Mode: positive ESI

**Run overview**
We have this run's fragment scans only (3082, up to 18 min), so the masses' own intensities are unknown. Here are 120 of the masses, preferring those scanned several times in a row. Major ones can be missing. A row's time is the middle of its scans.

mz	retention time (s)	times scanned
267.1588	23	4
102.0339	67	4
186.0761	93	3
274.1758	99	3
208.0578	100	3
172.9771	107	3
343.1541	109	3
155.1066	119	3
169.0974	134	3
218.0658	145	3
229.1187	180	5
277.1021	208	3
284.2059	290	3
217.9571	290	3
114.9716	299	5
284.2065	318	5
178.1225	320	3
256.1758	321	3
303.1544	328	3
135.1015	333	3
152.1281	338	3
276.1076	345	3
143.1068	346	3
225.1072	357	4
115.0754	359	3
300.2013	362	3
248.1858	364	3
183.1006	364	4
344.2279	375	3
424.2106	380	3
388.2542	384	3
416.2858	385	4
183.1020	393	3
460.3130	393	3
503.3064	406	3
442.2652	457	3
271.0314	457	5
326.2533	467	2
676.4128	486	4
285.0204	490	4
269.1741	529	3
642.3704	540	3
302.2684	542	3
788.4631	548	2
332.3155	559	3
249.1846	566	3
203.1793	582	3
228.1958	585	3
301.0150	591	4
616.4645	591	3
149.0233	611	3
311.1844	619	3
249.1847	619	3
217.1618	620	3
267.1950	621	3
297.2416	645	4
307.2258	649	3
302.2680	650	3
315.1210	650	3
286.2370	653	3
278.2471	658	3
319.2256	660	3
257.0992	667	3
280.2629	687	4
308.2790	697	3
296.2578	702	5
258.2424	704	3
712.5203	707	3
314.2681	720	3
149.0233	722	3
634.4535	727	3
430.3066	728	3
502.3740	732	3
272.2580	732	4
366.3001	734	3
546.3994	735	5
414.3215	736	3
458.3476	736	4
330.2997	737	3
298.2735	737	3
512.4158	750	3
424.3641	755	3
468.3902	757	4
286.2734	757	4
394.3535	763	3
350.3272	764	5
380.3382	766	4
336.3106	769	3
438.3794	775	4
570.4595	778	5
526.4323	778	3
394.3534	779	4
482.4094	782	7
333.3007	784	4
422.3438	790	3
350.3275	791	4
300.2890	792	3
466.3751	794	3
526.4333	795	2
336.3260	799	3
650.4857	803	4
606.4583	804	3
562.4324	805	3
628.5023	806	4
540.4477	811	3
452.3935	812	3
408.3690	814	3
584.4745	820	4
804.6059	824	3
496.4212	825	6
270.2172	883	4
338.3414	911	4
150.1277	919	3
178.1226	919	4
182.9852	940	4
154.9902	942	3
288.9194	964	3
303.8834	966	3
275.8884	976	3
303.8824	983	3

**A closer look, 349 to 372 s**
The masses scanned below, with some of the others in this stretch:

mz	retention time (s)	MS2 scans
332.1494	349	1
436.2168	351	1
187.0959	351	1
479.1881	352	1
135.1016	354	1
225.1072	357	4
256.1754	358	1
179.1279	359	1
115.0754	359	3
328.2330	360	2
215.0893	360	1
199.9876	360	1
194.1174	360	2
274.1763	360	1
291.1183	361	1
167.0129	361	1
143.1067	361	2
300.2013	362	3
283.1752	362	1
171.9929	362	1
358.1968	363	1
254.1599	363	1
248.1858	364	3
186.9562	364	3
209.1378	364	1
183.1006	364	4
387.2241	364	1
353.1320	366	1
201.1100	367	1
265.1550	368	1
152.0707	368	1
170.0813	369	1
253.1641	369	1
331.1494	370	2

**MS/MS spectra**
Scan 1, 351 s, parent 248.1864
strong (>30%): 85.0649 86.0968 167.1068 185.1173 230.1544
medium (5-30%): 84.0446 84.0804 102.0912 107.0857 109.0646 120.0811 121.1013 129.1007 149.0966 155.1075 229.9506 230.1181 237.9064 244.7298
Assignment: By mass alone: 86.0968 C5H12N+, 85.0649 C5H9O+, 84.0804 C5H10N+.

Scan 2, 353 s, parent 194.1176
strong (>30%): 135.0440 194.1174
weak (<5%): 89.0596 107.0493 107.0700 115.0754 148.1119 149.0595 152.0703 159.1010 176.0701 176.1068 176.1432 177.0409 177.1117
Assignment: Composition C11H16NO2+; not identified further. Estimated probability 1.00.
Fragment ions: 107.0493 C7H7O+ (loss of C4H9NO); 115.0754 C6H11O2+ (loss of C5H5N); 135.0440 C8H7O2+ (loss of C3H9N); 194.1174 precursor

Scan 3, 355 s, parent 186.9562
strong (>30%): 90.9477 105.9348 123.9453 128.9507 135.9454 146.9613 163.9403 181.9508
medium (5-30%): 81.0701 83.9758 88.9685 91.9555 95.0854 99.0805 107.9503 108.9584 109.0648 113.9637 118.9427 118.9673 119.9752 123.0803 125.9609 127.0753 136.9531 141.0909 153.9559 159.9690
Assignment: Reads as inorganic or metal-containing ion. Estimated probability 0.80.

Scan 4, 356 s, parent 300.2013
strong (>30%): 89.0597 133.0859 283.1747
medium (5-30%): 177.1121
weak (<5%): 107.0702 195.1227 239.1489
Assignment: C12H26O7, seen as [M+NH4]+; assigned to Hexaethylene glycol, OCCOCCOCCOCCOCCOCCO. Estimated probability 0.95. Class: Organooxygen compounds.
Candidates for C12H26O7 [M+NH4]+, with the chance of each: Hexaethylene glycol, OCCOCCOCCOCCOCCOCCO, p=0.95; something else, p=0.05
Fragment ions: 89.0597 C4H9O2+ from *CCOCCO; 133.0859 C6H13O3+ from *CCOCCOCCO; 283.1747 C12H27O7+ (loss of NH3)

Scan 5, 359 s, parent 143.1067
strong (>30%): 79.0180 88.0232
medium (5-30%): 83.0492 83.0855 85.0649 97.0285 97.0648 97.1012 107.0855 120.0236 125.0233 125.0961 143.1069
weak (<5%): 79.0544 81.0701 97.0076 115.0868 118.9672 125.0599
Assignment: Likely formula C8H14O2 ([M+H]+, ion C8H15O2+). Much of the strong signal is not assigned to this ion.

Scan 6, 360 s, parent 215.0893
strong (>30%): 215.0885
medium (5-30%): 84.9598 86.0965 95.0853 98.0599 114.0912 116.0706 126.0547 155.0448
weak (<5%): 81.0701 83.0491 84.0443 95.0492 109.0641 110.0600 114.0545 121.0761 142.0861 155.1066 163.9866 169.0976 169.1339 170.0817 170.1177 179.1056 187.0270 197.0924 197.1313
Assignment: By mass alone: 170.0817 C8H12NO3+, 155.0448 C6H7N2O3+, 121.0761 C7H9N2+, 95.0853 C7H11+, 84.0443 C4H6NO+.

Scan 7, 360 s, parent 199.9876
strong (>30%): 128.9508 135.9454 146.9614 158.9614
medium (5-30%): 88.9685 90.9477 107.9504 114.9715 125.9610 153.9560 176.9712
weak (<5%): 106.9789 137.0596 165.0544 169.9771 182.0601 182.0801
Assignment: Reads as inorganic or metal-containing ion. Estimated probability 0.80.

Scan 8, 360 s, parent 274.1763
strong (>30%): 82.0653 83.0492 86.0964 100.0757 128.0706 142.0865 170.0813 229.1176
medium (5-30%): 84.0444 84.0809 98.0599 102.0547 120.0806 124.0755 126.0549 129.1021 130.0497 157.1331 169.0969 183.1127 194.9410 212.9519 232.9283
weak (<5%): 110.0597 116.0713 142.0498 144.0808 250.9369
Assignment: Ion formula probably C12H24N3O4+. Estimated probability 0.59.
Fragment ions: 82.0653 C5H8N+ (loss of C7H16N2O4); 83.0492 C5H7O+ (loss of C7H17N3O3); 84.0444 C4H6NO+ (loss of C8H18N2O3); 84.0809 C5H10N+ (loss of C7H14N2O4); 86.0964 C5H12N+ (loss of C7H12N2O4); 98.0599 C5H8NO+ (loss of C7H16N2O3); 100.0757 C5H10NO+ (loss of C7H14N2O3); 102.0547 C4H8NO2+ (loss of C8H16N2O2); 110.0597 C6H8NO+ (loss of C6H16N2O3); 116.0713 C5H10NO2+ (loss of C7H14N2O2); 120.0806 C8H10N+; 124.0755 C7H10NO+ (loss of C5H14N2O3); 126.0549 C6H8NO2+ (loss of C6H16N2O2); 128.0706 C6H10NO2+ (loss of C6H14N2O2); 129.1021 C6H13N2O+ (loss of C6H11NO3); 130.0497 C5H8NO3+ (loss of C7H16N2O); 142.0498 C6H8NO3+ (loss of C6H16N2O); 142.0865 C7H12NO2+ (loss of C5H12N2O2); 144.0808 C10H10N+; 157.1331 C8H17N2O+ (loss of C4H7NO3); 169.0969 C8H13N2O2+ (loss of C4H11NO2); 170.0813 C8H12NO3+ (loss of C4H12N2O); 183.1127 C9H15N2O2+ (loss of C3H9NO2); 229.1176 C10H17N2O4+ (loss of C2H7N)

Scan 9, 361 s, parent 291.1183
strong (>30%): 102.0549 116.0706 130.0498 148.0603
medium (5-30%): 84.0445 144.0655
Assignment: [M+H]+ of C11H18N2O7; a weak lead is CC(O)C(=O)NC(C)C(=O)NC(CCC(=O)O)C(=O)O or something close to it. Estimated probability 0.69. Class: Carboxylic acids and derivatives.
Fragment ions: 84.0445 C4H6NO+; 102.0549 C4H8NO2+ (loss of C7H11NO5); 116.0706 C5H10NO2+ (loss of C6H9NO5); 130.0498 C5H8NO3+ (loss of C6H11NO4); 144.0655 C6H10NO3+ (loss of C5H9NO4); 148.0603 C5H10NO4+ (loss of C6H9NO3)

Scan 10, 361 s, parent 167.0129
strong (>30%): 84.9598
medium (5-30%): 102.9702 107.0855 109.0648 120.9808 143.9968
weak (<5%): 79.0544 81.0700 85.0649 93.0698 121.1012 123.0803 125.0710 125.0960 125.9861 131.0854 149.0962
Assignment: Probably not a sample metabolite as such: calcium adduct ion, CaC5H7N2O2+. Estimated probability 0.54.

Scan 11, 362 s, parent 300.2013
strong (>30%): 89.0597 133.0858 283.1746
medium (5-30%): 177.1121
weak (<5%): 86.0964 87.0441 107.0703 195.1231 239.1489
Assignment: C12H26O7, seen as [M+NH4]+; assigned to Hexaethylene glycol, OCCOCCOCCOCCOCCOCCO. Estimated probability 0.95. Class: Organooxygen compounds.
Candidates for C12H26O7 [M+NH4]+, with the chance of each: Hexaethylene glycol, OCCOCCOCCOCCOCCOCCO, p=0.95; something else, p=0.05
Fragment ions: 89.0597 C4H9O2+ from *CCOCCO; 133.0858 C6H13O3+ from *CCOCCOCCO; 239.1489 C10H23O6+ from *OCCOCCOCCOCCOCCO; 283.1746 C12H27O7+ (loss of NH3)

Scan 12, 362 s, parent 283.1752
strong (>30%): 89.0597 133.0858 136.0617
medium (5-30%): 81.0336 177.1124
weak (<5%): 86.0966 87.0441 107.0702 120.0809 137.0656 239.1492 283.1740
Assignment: Appears at about the same time as scan 4, and together they fit one molecule, C12H26O7, as [M+NH4]+ there and [M+H]+ here. That would make the ion C12H27O7+.
Fragment ions: 81.0336 C5H5O+; 89.0597 C4H9O2+ (loss of C8H18O5); 133.0858 C6H13O3+ (loss of C6H14O4); 177.1124 C8H17O4+ (loss of C4H10O3); 283.1740 precursor

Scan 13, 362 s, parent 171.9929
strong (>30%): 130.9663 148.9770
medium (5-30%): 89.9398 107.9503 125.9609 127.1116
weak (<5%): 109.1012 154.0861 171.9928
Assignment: Reads as inorganic or metal-containing ion. Estimated probability 0.80.

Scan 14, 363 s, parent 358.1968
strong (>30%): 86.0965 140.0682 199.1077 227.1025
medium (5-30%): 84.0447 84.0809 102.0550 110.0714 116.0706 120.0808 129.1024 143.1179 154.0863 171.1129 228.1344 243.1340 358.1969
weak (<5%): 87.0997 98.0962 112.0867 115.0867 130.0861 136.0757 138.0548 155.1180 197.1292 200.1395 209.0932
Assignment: Likely formula C16H27N3O6 ([M+H]+, ion C16H28N3O6+). Estimated probability 0.78.
Fragment ions: 84.0447 C4H6NO+; 84.0809 C5H10N+; 86.0965 C5H12N+; 98.0962 C6H12N+; 102.0550 C4H8NO2+; 110.0714 C5H8N3+; 112.0867 C5H10N3+; 115.0867 C5H11N2O+; 116.0706 C5H10NO2+; 120.0808 C8H10N+; 129.1024 C6H13N2O+; 136.0757 C8H10NO+; 138.0548 C7H8NO2+; 143.1179 C7H15N2O+; 154.0863 C8H12NO2+; 171.1129 C8H15N2O2+ (loss of C8H13NO4); 197.1292 C10H17N2O2+ (loss of C6H11NO4); 199.1077 C9H15N2O3+ (loss of C7H13NO3); 200.1395 C9H18N3O2+ (loss of C7H10O4); 227.1025 C10H15N2O4+ (loss of C6H13NO2); 228.1344 C10H18N3O3+ (loss of C6H10O3); 243.1340 C11H19N2O4+ (loss of C5H9NO2); 358.1969 precursor

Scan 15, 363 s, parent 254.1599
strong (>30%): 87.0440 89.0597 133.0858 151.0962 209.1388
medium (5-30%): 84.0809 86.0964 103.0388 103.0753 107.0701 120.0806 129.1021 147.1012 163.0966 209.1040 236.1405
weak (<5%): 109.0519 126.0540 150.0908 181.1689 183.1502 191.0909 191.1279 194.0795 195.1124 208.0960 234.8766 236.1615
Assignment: Precursor loses CH3NO to 209.1388, C3H9NO2 to 163.0966. Ranked ion formulas (unconfirmed): C10H24NO6+, score 0.79. If C10H24NO6+: fragments: 209.1388 C9H21O5+, 191.0909 C8H15O5+, 163.0966 C7H15O4+, 151.0962 C6H15O4+, 147.1012 C7H15O3+, 133.0858 C6H13O3+, 107.0701 C4H11O3+, 103.0753 C5H11O2+, 103.0388 C4H7O3+, 89.0597 C4H9O2+, 87.0440 C4H7O2+.

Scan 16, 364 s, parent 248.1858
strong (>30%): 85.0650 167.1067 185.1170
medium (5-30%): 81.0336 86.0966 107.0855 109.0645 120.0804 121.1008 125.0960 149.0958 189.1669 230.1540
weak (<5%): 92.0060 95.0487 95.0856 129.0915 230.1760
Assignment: Composition C12H26NO4+; not identified further. Estimated probability 0.99.
Fragment ions: 81.0336 C5H5O+; 85.0650 C5H9O+ (loss of C7H17NO3); 95.0856 C7H11+; 107.0855 C8H11+; 109.0645 C7H9O+; 121.1008 C9H13+; 125.0960 C8H13O+; 149.0958 C10H13O+; 167.1067 C10H15O2+; 185.1170 C10H17O3+

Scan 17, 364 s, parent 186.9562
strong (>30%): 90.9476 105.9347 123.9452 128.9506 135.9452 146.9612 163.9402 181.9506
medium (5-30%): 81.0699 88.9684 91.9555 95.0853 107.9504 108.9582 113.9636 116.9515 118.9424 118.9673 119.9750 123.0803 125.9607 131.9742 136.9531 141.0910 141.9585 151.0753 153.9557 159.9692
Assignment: Reads as inorganic or metal-containing ion. Estimated probability 0.80.

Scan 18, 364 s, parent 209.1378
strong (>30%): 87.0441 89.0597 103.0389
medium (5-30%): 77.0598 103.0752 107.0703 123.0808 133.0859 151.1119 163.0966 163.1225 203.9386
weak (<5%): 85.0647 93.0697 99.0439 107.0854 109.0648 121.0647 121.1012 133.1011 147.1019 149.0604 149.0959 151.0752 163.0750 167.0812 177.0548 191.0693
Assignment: Likely formula C9H20O5 ([M+H]+, ion C9H21O5+). Estimated probability 0.86.
Candidates for C9H20O5 [M+H]+, with the chance of each: COCCOCCOCCOCCO, p=0.17; 2-[2-[2-(ethoxymethoxy)ethoxy]ethoxy]ethanol, CCOCOCCOCCOCCO, p=0.08; something else, p=0.75
Fragment ions: 77.0598 C3H9O2+ (loss of C6H12O3); 87.0441 C4H7O2+; 89.0597 C4H9O2+ (loss of C5H12O3); 103.0389 C4H7O3+; 103.0752 C5H11O2+ (loss of C4H10O3); 107.0703 C4H11O3+ (loss of C5H10O2); 123.0808 C8H11O+; 133.0859 C6H13O3+ (loss of C3H8O2); 147.1019 C7H15O3+ (loss of C2H6O2); 163.0966 C7H15O4+ (loss of C2H6O)

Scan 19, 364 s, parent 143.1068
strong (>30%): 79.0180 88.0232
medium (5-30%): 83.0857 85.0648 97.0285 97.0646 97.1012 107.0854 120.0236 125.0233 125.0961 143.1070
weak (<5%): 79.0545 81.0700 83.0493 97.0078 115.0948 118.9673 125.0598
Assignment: Composition C8H15O2+; not identified further. A better scan would help confirm this. Much of the strong signal is not assigned to this ion.

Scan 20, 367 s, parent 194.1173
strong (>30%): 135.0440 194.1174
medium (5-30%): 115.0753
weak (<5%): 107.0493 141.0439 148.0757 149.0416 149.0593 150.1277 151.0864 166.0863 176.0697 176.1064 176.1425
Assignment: Composition C11H16NO2+; not identified further. Estimated probability 1.00.
Fragment ions: 107.0493 C7H7O+ (loss of C4H9NO); 115.0753 C6H11O2+ (loss of C5H5N); 135.0440 C8H7O2+ (loss of C3H9N); 150.1277 C10H16N+ (loss of CO2); 194.1174 precursor

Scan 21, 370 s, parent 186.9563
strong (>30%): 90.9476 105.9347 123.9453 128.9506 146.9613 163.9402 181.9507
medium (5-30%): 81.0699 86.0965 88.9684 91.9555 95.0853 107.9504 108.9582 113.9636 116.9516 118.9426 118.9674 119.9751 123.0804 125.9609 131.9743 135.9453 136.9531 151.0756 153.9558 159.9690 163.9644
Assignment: Reads as inorganic or metal-containing ion. Estimated probability 0.80.

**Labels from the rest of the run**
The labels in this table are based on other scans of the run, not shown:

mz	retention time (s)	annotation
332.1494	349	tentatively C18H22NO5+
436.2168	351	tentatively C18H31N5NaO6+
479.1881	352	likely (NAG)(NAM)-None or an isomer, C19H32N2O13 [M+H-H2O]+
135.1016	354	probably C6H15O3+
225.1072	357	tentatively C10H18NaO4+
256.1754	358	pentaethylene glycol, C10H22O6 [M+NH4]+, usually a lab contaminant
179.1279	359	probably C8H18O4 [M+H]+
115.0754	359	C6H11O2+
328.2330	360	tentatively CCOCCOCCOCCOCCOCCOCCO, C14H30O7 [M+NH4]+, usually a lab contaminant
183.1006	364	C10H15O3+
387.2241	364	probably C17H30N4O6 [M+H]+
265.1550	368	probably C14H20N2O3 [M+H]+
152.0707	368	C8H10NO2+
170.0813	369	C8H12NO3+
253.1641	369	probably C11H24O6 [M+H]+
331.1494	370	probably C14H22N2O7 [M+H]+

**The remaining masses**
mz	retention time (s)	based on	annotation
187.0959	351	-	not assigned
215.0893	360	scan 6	not assigned
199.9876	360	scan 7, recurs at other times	probably an inorganic or metal-containing ion (perhaps background, or a peak's tail)
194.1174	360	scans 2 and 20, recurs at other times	C11H16NO2+ (perhaps background, or a peak's tail)
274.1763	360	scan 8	tentatively C12H24N3O4+
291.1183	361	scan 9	tentatively CC(O)C(=O)NC(C)C(=O)NC(CCC(=O)O)C(=O)O or an isomer, C11H18N2O7 [M+H]+
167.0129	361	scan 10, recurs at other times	probably a calcium adduct ion (perhaps background, or a peak's tail)
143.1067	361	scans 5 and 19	probably C8H14O2 [M+H]+ (the spectrum may be mixed)
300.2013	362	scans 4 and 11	Hexaethylene glycol, C12H26O7 [M+NH4]+, usually a lab contaminant
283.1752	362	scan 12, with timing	probably [M+H]+ of the molecule that gives 300.2013 (Hexaethylene glycol), usually a lab contaminant
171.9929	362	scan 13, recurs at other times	probably an inorganic or metal-containing ion (perhaps background, or a peak's tail)
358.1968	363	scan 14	probably C16H27N3O6 [M+H]+
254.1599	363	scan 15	not assigned
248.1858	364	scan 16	C12H26NO4+
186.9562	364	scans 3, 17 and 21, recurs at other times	probably an inorganic or metal-containing ion (perhaps background, or a peak's tail)
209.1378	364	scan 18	probably C9H20O5 [M+H]+
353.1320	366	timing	probably [M+Na]+ of the molecule that gives 331.1494 (C14H22N2O7)
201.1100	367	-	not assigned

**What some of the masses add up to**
- At 362 s, 2 masses probably come from one molecule, Hexaethylene glycol (C12H26O7), usually a lab contaminant: 300.2013 [M+NH4]+ and 283.1752 [M+H]+.
- At 370 s, 2 masses probably come from one molecule, C14H22N2O7: 331.1494 [M+H]+ and 353.1320 [M+Na]+.